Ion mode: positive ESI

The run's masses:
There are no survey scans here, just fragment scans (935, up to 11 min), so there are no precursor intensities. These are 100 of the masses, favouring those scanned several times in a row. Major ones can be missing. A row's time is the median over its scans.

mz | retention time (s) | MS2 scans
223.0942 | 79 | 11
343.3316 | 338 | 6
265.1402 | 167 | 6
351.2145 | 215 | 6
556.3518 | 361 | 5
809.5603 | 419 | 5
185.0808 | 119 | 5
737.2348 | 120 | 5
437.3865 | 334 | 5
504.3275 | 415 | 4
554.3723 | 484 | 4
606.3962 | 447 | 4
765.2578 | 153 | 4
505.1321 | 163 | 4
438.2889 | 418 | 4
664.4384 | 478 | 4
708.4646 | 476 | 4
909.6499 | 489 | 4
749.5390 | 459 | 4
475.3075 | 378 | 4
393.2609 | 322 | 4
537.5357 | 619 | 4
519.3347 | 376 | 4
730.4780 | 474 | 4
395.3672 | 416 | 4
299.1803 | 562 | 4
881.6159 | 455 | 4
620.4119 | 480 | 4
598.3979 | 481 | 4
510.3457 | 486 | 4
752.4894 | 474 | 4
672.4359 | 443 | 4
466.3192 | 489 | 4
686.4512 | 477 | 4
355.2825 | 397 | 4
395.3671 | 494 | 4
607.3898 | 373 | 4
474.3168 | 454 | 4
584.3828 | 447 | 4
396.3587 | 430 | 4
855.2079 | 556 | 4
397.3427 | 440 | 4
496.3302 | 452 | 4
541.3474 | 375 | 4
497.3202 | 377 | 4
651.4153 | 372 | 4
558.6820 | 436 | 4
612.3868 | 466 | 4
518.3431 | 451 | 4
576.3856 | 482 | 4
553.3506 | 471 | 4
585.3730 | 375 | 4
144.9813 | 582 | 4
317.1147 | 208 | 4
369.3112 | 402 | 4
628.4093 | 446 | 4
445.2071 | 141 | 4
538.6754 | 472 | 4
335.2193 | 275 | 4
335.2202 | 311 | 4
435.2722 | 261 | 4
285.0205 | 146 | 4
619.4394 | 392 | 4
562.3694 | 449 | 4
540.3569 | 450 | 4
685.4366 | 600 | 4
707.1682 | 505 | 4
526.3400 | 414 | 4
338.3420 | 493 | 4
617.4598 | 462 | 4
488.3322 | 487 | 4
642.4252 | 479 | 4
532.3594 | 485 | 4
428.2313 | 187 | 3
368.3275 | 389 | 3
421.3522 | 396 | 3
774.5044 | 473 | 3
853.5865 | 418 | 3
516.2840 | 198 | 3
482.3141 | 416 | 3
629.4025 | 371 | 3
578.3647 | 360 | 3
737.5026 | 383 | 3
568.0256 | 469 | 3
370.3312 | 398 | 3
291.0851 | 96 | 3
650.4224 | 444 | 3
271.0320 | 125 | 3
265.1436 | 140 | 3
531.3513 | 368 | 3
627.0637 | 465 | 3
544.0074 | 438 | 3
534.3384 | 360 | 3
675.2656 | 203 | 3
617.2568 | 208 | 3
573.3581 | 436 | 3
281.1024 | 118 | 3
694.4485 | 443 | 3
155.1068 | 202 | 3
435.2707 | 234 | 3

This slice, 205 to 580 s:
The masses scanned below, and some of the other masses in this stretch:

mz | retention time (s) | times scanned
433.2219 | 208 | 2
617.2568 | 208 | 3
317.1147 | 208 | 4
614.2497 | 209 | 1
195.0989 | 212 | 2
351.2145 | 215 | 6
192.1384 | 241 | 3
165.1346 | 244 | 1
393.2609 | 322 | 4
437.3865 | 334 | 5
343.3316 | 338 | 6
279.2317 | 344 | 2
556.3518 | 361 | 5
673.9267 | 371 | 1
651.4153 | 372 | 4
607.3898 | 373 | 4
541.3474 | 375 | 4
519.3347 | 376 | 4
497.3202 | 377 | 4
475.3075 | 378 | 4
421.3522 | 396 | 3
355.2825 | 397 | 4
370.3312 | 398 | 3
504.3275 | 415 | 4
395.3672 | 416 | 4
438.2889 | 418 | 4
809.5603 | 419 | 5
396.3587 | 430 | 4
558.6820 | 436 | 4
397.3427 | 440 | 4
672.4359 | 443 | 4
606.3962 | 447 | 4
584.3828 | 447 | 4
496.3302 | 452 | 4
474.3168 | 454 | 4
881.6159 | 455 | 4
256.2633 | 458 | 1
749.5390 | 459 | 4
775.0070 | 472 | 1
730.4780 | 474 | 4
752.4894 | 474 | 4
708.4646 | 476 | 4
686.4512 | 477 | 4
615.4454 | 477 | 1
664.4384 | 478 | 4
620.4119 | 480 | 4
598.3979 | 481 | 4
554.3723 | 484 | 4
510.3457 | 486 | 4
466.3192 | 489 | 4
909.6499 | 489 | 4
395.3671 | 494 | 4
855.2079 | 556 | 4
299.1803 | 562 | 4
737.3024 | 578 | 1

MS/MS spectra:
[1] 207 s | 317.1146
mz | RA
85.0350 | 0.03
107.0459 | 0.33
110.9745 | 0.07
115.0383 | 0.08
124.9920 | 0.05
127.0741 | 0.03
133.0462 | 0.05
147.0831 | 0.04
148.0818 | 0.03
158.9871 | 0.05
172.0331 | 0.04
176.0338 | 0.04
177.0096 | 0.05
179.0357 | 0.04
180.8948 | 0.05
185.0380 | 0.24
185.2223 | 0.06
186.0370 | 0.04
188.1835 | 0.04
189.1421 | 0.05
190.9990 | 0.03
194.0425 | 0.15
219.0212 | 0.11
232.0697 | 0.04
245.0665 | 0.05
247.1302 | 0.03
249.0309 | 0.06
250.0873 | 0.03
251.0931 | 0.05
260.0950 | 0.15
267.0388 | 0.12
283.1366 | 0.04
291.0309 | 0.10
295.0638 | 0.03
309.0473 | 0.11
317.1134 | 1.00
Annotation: Ion formula C19H18NaO3+; adduct and structure open. Another ion of the same compound would help confirm this.

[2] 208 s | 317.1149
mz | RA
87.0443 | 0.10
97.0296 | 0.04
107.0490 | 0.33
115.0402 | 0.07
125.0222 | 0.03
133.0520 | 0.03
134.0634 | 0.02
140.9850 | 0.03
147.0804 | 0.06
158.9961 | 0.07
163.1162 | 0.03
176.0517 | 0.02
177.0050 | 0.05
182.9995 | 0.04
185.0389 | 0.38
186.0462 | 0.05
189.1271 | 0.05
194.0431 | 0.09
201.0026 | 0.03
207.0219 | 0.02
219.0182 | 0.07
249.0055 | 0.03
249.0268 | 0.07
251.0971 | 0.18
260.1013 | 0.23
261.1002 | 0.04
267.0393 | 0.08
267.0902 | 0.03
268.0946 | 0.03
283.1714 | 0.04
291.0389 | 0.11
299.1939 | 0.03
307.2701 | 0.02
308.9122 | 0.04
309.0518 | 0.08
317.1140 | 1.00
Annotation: Ion formula C19H18NaO3+; adduct and structure open. Another ion of the same compound would help confirm this.

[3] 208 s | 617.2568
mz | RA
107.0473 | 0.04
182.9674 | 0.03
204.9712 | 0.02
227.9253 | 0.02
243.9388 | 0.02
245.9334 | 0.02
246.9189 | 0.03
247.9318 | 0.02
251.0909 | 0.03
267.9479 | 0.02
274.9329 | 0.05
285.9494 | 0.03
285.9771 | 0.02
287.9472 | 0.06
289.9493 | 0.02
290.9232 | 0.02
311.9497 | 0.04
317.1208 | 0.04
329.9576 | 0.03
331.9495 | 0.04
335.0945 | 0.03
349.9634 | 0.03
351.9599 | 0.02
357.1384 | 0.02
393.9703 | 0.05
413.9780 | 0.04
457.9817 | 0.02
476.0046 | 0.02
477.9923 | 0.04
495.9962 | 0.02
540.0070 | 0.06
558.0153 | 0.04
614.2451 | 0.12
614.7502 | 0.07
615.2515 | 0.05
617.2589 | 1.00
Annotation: Best ion formula, uncertain: C30H42NaO12+. A better scan would help confirm this.

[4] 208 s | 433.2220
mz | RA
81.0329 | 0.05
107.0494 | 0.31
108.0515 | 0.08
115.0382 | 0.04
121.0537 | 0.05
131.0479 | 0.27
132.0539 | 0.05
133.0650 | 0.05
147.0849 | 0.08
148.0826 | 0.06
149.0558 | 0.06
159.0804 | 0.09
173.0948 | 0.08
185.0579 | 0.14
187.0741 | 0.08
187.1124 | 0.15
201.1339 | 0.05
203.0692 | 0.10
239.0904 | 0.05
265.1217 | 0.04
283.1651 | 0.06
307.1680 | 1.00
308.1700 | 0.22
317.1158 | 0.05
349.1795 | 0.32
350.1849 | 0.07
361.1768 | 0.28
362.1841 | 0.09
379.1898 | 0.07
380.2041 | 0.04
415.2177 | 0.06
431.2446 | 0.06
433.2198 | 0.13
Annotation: C24H33O7+; most likely C24H32O7 as [M+H]+. No structure assigned. A better scan would help confirm this. Estimated probability 0.77.
Assigned peaks: m/z 81.0329 C5H5O+; m/z 107.0494 C7H7O+; m/z 115.0382 C5H7O3+; m/z 131.0479 C9H7O+; m/z 133.0650 C9H9O+; m/z 159.0804 C11H11O+; m/z 173.0948 C12H13O+; m/z 187.0741 C12H11O2+; m/z 187.1124 C13H15O+; m/z 203.0692 C12H11O3+; m/z 239.0904 C12H15O5+; m/z 307.1680 C21H23O2+; m/z 317.1158 C21H17O3+; m/z 349.1795 C23H25O3+; m/z 379.1898 C24H27O4+; m/z 433.2198 C24H33O7+ (precursor)

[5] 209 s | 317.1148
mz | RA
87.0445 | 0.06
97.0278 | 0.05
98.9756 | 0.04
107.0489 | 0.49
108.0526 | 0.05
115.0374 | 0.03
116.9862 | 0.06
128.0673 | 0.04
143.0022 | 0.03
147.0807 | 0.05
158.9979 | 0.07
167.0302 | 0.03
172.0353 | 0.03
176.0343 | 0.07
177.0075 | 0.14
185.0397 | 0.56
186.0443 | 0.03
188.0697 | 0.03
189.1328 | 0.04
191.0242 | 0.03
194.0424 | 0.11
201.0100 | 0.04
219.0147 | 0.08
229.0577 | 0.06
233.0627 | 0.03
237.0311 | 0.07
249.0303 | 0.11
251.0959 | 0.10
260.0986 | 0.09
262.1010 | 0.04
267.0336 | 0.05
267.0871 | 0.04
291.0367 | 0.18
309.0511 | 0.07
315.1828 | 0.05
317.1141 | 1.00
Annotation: Probably not a sample metabolite as such: calcium adduct ion, CaC12H23NO6+. Estimated probability 0.54.

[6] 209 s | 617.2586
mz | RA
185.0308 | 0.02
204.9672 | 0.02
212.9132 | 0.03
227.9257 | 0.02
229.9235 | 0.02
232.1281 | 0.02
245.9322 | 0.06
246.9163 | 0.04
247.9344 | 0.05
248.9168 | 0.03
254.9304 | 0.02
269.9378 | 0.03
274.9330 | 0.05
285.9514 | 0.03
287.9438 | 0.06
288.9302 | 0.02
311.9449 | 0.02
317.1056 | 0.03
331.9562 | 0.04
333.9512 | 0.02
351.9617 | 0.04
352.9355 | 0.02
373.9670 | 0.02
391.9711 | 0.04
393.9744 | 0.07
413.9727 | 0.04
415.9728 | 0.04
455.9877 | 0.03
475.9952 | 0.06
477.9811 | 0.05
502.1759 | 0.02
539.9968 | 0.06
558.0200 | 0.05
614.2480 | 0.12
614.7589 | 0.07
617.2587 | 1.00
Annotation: Best ion formula, uncertain: C30H42NaO12+. A better scan would help confirm this.

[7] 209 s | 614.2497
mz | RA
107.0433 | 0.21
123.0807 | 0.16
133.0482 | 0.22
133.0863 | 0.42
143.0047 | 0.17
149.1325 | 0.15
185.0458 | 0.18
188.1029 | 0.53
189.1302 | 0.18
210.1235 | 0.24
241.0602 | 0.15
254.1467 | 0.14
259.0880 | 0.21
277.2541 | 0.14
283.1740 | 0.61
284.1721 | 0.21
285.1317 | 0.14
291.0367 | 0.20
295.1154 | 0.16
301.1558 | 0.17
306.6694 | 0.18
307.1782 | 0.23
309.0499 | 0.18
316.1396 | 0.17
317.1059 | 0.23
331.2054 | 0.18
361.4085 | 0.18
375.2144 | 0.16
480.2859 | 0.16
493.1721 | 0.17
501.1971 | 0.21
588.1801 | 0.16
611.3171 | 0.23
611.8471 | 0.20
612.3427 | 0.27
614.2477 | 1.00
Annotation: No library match. Formula: undetermined. By mass alone: 149.1325 C11H17+, 133.0863 C6H13O3+, 123.0807 C8H11O+. Possible markers: 133.0863 (polyethylene glycol unit).

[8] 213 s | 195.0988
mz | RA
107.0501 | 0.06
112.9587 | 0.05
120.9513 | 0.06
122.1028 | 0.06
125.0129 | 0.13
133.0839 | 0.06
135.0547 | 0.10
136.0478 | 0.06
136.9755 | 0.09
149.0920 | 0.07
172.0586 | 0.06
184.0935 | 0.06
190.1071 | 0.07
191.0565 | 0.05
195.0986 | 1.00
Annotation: Best ion formula, uncertain: C9H16NaO3+. A better scan would help confirm this.

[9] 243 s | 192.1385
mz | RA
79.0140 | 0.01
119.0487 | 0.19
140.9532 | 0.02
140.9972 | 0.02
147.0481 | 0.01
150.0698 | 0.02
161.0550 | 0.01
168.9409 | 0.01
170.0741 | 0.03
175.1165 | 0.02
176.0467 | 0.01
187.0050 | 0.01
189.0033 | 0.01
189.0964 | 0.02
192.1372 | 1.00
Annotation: Ion formula C12H18NO+; adduct and structure open. Estimated probability 0.94. Class: Benzene and substituted derivatives.
Assigned peaks: m/z 119.0487 C8H7O+; m/z 192.1372 C12H18NO+ (precursor)

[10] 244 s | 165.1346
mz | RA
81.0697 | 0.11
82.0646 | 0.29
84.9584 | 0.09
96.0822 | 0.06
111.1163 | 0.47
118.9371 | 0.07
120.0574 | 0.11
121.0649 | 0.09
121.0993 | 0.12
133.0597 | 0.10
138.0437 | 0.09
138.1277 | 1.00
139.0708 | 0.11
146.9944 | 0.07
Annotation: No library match. Formula: undetermined. By mass alone: 111.1163 C8H15+.

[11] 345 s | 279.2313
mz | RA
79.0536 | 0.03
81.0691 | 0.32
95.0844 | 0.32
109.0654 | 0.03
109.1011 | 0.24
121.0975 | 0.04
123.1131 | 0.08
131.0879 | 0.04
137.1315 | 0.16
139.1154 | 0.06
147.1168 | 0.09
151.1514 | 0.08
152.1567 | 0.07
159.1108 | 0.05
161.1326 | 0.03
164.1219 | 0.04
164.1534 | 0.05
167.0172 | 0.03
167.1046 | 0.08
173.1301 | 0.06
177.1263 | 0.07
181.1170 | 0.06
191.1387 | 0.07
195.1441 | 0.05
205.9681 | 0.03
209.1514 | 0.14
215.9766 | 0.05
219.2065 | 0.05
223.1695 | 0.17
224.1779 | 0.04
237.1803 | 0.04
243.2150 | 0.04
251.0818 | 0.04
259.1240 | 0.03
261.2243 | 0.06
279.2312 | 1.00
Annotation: Ion formula C18H31O2+; adduct and structure open. Estimated probability 1.00.
Assigned peaks: m/z 79.0536 C6H7+; m/z 81.0691 C6H9+; m/z 95.0844 C7H11+; m/z 109.0654 C7H9O+; m/z 109.1011 C8H13+; m/z 137.1315 C10H17+; m/z 147.1168 C11H15+; m/z 161.1326 C12H17+; m/z 177.1263 C12H17O+; m/z 223.1695 C14H23O2+; m/z 279.2312 C18H31O2+ (precursor)

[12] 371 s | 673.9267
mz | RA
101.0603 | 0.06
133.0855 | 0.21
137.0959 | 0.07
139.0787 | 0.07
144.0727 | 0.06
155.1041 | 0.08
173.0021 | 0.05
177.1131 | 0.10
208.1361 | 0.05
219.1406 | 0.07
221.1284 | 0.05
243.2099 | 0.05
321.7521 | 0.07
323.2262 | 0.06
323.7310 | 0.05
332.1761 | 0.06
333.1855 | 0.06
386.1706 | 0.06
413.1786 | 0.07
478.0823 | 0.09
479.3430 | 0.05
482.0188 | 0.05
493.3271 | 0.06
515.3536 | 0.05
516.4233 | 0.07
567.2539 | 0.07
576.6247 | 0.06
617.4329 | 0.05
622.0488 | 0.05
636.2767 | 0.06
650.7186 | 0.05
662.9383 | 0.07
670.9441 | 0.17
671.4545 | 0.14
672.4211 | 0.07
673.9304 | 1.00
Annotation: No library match. Formula: undetermined. By mass alone: 137.0959 C9H13O+, 133.0855 C6H13O3+, 101.0603 C5H9O2+. Possible markers: 133.0855 (polyethylene glycol unit).

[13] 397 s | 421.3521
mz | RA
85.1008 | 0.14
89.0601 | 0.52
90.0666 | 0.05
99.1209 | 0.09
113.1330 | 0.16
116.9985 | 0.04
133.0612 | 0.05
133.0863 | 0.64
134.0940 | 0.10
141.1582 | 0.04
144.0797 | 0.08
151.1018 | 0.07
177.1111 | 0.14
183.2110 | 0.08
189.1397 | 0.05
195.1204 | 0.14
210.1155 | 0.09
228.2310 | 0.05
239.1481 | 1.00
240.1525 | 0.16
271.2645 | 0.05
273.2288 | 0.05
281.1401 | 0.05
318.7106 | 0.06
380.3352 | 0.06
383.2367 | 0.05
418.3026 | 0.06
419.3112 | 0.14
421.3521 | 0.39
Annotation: C23H49O6+; most likely C23H48O6 as [M+H]+. No structure assigned. Estimated probability 0.93. Class: Organooxygen compounds.
Assigned peaks: m/z 85.1008 C6H13+; m/z 113.1330 C8H17+; m/z 183.2110 C13H27+; m/z 239.1481 C10H23O6+; m/z 421.3521 C23H49O6+ (precursor)
Ranked candidates for C23H48O6 [M+H]+: 2-[2-[2-[2-(2-tridecoxyethoxy)ethoxy]ethoxy]ethoxy]ethanol, CCCCCCCCCCCCCOCCOCCOCCOCCOCCO 0.46; CC(C)CC(C)CC(C)CC(C)COCCOCCOCCOCCOCCO 0.04; CC(C)CC(C)CCCC(C)CCOCCOCCOCCOCCOCCO 0.03; none of these 0.47

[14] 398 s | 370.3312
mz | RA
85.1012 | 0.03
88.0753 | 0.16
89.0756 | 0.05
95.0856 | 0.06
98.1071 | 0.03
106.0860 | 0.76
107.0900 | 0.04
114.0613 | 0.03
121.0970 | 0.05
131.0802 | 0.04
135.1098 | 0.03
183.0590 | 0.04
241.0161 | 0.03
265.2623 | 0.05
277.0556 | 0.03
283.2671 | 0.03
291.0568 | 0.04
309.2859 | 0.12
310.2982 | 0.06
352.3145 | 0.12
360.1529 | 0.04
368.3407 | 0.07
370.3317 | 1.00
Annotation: Ion formula C22H44NO3+; adduct and structure open. Estimated probability 1.00.
Assigned peaks: m/z 85.1012 C6H13+; m/z 88.0753 C4H10NO+; m/z 95.0856 C7H11+; m/z 106.0860 C4H12NO2+; m/z 370.3317 C22H44NO3+ (precursor)

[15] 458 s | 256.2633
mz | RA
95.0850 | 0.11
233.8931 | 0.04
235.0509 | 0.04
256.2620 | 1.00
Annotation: Ion formula C16H34NO+; adduct and structure open. Estimated probability 0.92.
Assigned peaks: m/z 95.0850 C7H11+; m/z 256.2620 C16H34NO+ (precursor)

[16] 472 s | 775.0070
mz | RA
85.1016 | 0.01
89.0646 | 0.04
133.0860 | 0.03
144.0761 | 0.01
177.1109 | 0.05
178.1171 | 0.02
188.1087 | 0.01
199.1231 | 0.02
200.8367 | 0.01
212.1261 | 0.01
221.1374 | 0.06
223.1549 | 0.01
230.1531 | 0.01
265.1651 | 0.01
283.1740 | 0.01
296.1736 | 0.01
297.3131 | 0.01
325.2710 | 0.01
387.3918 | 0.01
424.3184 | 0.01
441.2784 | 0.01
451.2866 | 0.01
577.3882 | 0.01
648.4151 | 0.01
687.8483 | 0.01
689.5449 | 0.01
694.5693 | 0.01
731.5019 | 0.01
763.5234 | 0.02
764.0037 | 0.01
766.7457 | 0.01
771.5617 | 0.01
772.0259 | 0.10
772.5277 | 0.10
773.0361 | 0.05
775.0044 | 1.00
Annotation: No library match. Formula: undetermined. By mass alone: 144.0761 C5H10N3O2+, 133.0860 C6H13O3+, 85.1016 C6H13+. Possible markers: 133.0860 (polyethylene glycol unit).

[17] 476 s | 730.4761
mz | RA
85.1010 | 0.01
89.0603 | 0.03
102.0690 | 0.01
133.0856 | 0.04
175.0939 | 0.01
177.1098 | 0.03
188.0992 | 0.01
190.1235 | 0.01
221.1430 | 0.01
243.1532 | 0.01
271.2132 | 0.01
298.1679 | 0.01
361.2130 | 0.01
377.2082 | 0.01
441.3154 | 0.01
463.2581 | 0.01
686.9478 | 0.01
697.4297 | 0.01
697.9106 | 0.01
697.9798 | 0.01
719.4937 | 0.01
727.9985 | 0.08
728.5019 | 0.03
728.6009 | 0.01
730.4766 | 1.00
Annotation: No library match. Formula: undetermined. By mass alone: 133.0856 C6H13O3+, 85.1010 C6H13+. Possible markers: 133.0856 (polyethylene glycol unit).

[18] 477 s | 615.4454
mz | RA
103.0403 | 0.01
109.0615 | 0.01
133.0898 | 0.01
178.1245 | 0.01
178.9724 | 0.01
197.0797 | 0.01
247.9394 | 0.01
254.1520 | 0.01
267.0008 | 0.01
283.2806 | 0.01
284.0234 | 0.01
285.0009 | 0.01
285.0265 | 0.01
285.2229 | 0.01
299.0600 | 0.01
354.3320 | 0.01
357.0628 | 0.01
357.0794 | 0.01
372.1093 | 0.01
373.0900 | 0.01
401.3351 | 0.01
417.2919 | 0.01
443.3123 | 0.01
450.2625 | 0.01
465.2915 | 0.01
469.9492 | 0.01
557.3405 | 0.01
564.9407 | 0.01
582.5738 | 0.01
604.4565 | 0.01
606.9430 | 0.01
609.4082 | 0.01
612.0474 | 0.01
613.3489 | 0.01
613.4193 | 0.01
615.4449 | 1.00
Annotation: Best ion formula, uncertain: C32H64NaO9+. Another ion of the same compound would help confirm this.

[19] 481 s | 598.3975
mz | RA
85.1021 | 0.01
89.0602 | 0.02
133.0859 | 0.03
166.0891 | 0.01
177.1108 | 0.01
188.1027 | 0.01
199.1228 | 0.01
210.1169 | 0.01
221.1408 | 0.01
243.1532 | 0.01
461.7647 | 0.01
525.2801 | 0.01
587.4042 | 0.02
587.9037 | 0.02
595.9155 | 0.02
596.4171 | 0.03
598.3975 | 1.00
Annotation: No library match. Formula: undetermined. By mass alone: 133.0859 C6H13O3+, 89.0602 C4H9O2+. Possible markers: 133.0859 (polyethylene glycol unit), 89.0602 (polyethylene glycol unit).

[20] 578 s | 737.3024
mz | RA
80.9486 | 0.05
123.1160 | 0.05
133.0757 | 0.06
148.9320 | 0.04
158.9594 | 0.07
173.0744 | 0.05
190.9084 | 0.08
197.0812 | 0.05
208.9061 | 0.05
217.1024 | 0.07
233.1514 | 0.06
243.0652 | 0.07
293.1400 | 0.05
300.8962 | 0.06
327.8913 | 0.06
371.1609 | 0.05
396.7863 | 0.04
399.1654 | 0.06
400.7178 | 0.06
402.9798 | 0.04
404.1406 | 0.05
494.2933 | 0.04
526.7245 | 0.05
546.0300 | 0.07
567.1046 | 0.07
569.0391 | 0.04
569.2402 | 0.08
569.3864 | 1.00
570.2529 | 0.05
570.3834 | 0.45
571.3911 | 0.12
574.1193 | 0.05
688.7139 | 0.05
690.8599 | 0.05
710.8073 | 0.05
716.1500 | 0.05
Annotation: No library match. Formula: undetermined. By mass alone: 133.0757 C8H9N2+, 123.1160 C9H15+.

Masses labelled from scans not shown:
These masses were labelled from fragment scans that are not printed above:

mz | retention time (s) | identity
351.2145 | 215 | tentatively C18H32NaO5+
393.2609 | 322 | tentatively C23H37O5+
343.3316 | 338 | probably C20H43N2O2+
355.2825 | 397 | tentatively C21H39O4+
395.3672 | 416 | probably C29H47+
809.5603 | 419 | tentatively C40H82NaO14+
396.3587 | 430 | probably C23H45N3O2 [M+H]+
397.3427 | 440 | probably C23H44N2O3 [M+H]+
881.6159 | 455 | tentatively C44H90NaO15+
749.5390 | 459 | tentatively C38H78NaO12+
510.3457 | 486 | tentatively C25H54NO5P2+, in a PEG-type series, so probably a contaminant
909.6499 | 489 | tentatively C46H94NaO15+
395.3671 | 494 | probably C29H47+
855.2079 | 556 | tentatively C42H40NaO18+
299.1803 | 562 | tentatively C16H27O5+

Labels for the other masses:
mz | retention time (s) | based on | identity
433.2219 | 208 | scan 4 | probably C24H32O7 [M+H]+
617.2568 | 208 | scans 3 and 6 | tentatively C30H42NaO12+
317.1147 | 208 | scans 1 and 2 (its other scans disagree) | probably C19H18NaO3+
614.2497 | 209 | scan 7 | unlabelled
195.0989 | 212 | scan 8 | tentatively C9H16NaO3+
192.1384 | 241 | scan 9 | C12H18NO+
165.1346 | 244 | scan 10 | unlabelled
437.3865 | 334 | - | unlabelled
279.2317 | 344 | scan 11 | C18H31O2+
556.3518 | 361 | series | probably a PEG-type polymer or detergent, in a series with steps of C2H4O
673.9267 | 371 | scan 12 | unlabelled
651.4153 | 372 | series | probably a PEG-type polymer or detergent, in a series with steps of C2H4O
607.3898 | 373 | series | probably a PEG-type polymer or detergent, in a series with steps of C2H4O
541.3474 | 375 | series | probably a PEG-type polymer or detergent, in a series with steps of C2H4O
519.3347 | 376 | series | probably a PEG-type polymer or detergent, in a series with steps of C2H4O
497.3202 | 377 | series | probably a PEG-type polymer or detergent, in a series with steps of C2H4O
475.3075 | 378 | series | probably a PEG-type polymer or detergent, in a series with steps of C2H4O
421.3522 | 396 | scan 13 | probably C23H48O6 [M+H]+, in a PEG-type series, so probably a contaminant
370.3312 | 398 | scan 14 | C22H44NO3+
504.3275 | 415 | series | probably a PEG-type polymer or detergent, in a series with steps of C2H4O
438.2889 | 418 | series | probably a PEG-type polymer or detergent, in a series with steps of C2H4O
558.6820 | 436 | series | probably a PEG-type polymer or detergent, in a series with steps of C2H4O
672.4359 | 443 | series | probably a PEG-type polymer or detergent, in a series with steps of C2H4O
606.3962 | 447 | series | probably a PEG-type polymer or detergent, in a series with steps of C2H4O
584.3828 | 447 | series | probably a PEG-type polymer or detergent, in a series with steps of C2H4O
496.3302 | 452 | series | probably a PEG-type polymer or detergent, in a series with steps of C2H4O
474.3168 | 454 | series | probably a PEG-type polymer or detergent, in a series with steps of C2H4O
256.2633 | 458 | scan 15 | C16H34NO+
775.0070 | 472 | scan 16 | unlabelled
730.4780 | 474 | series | probably a PEG-type polymer or detergent, in a series with steps of C2H4O
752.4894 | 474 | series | probably a PEG-type polymer or detergent, in a series with steps of C2H4O
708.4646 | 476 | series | probably a PEG-type polymer or detergent, in a series with steps of C2H4O
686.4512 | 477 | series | probably a PEG-type polymer or detergent, in a series with steps of C2H4O
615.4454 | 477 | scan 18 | tentatively C32H64NaO9+
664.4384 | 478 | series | probably a PEG-type polymer or detergent, in a series with steps of C2H4O
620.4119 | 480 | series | probably a PEG-type polymer or detergent, in a series with steps of C2H4O
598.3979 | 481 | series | probably a PEG-type polymer or detergent, in a series with steps of C2H4O
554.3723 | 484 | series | probably a PEG-type polymer or detergent, in a series with steps of C2H4O
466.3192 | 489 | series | probably a PEG-type polymer or detergent, in a series with steps of C2H4O
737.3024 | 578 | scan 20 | unlabelled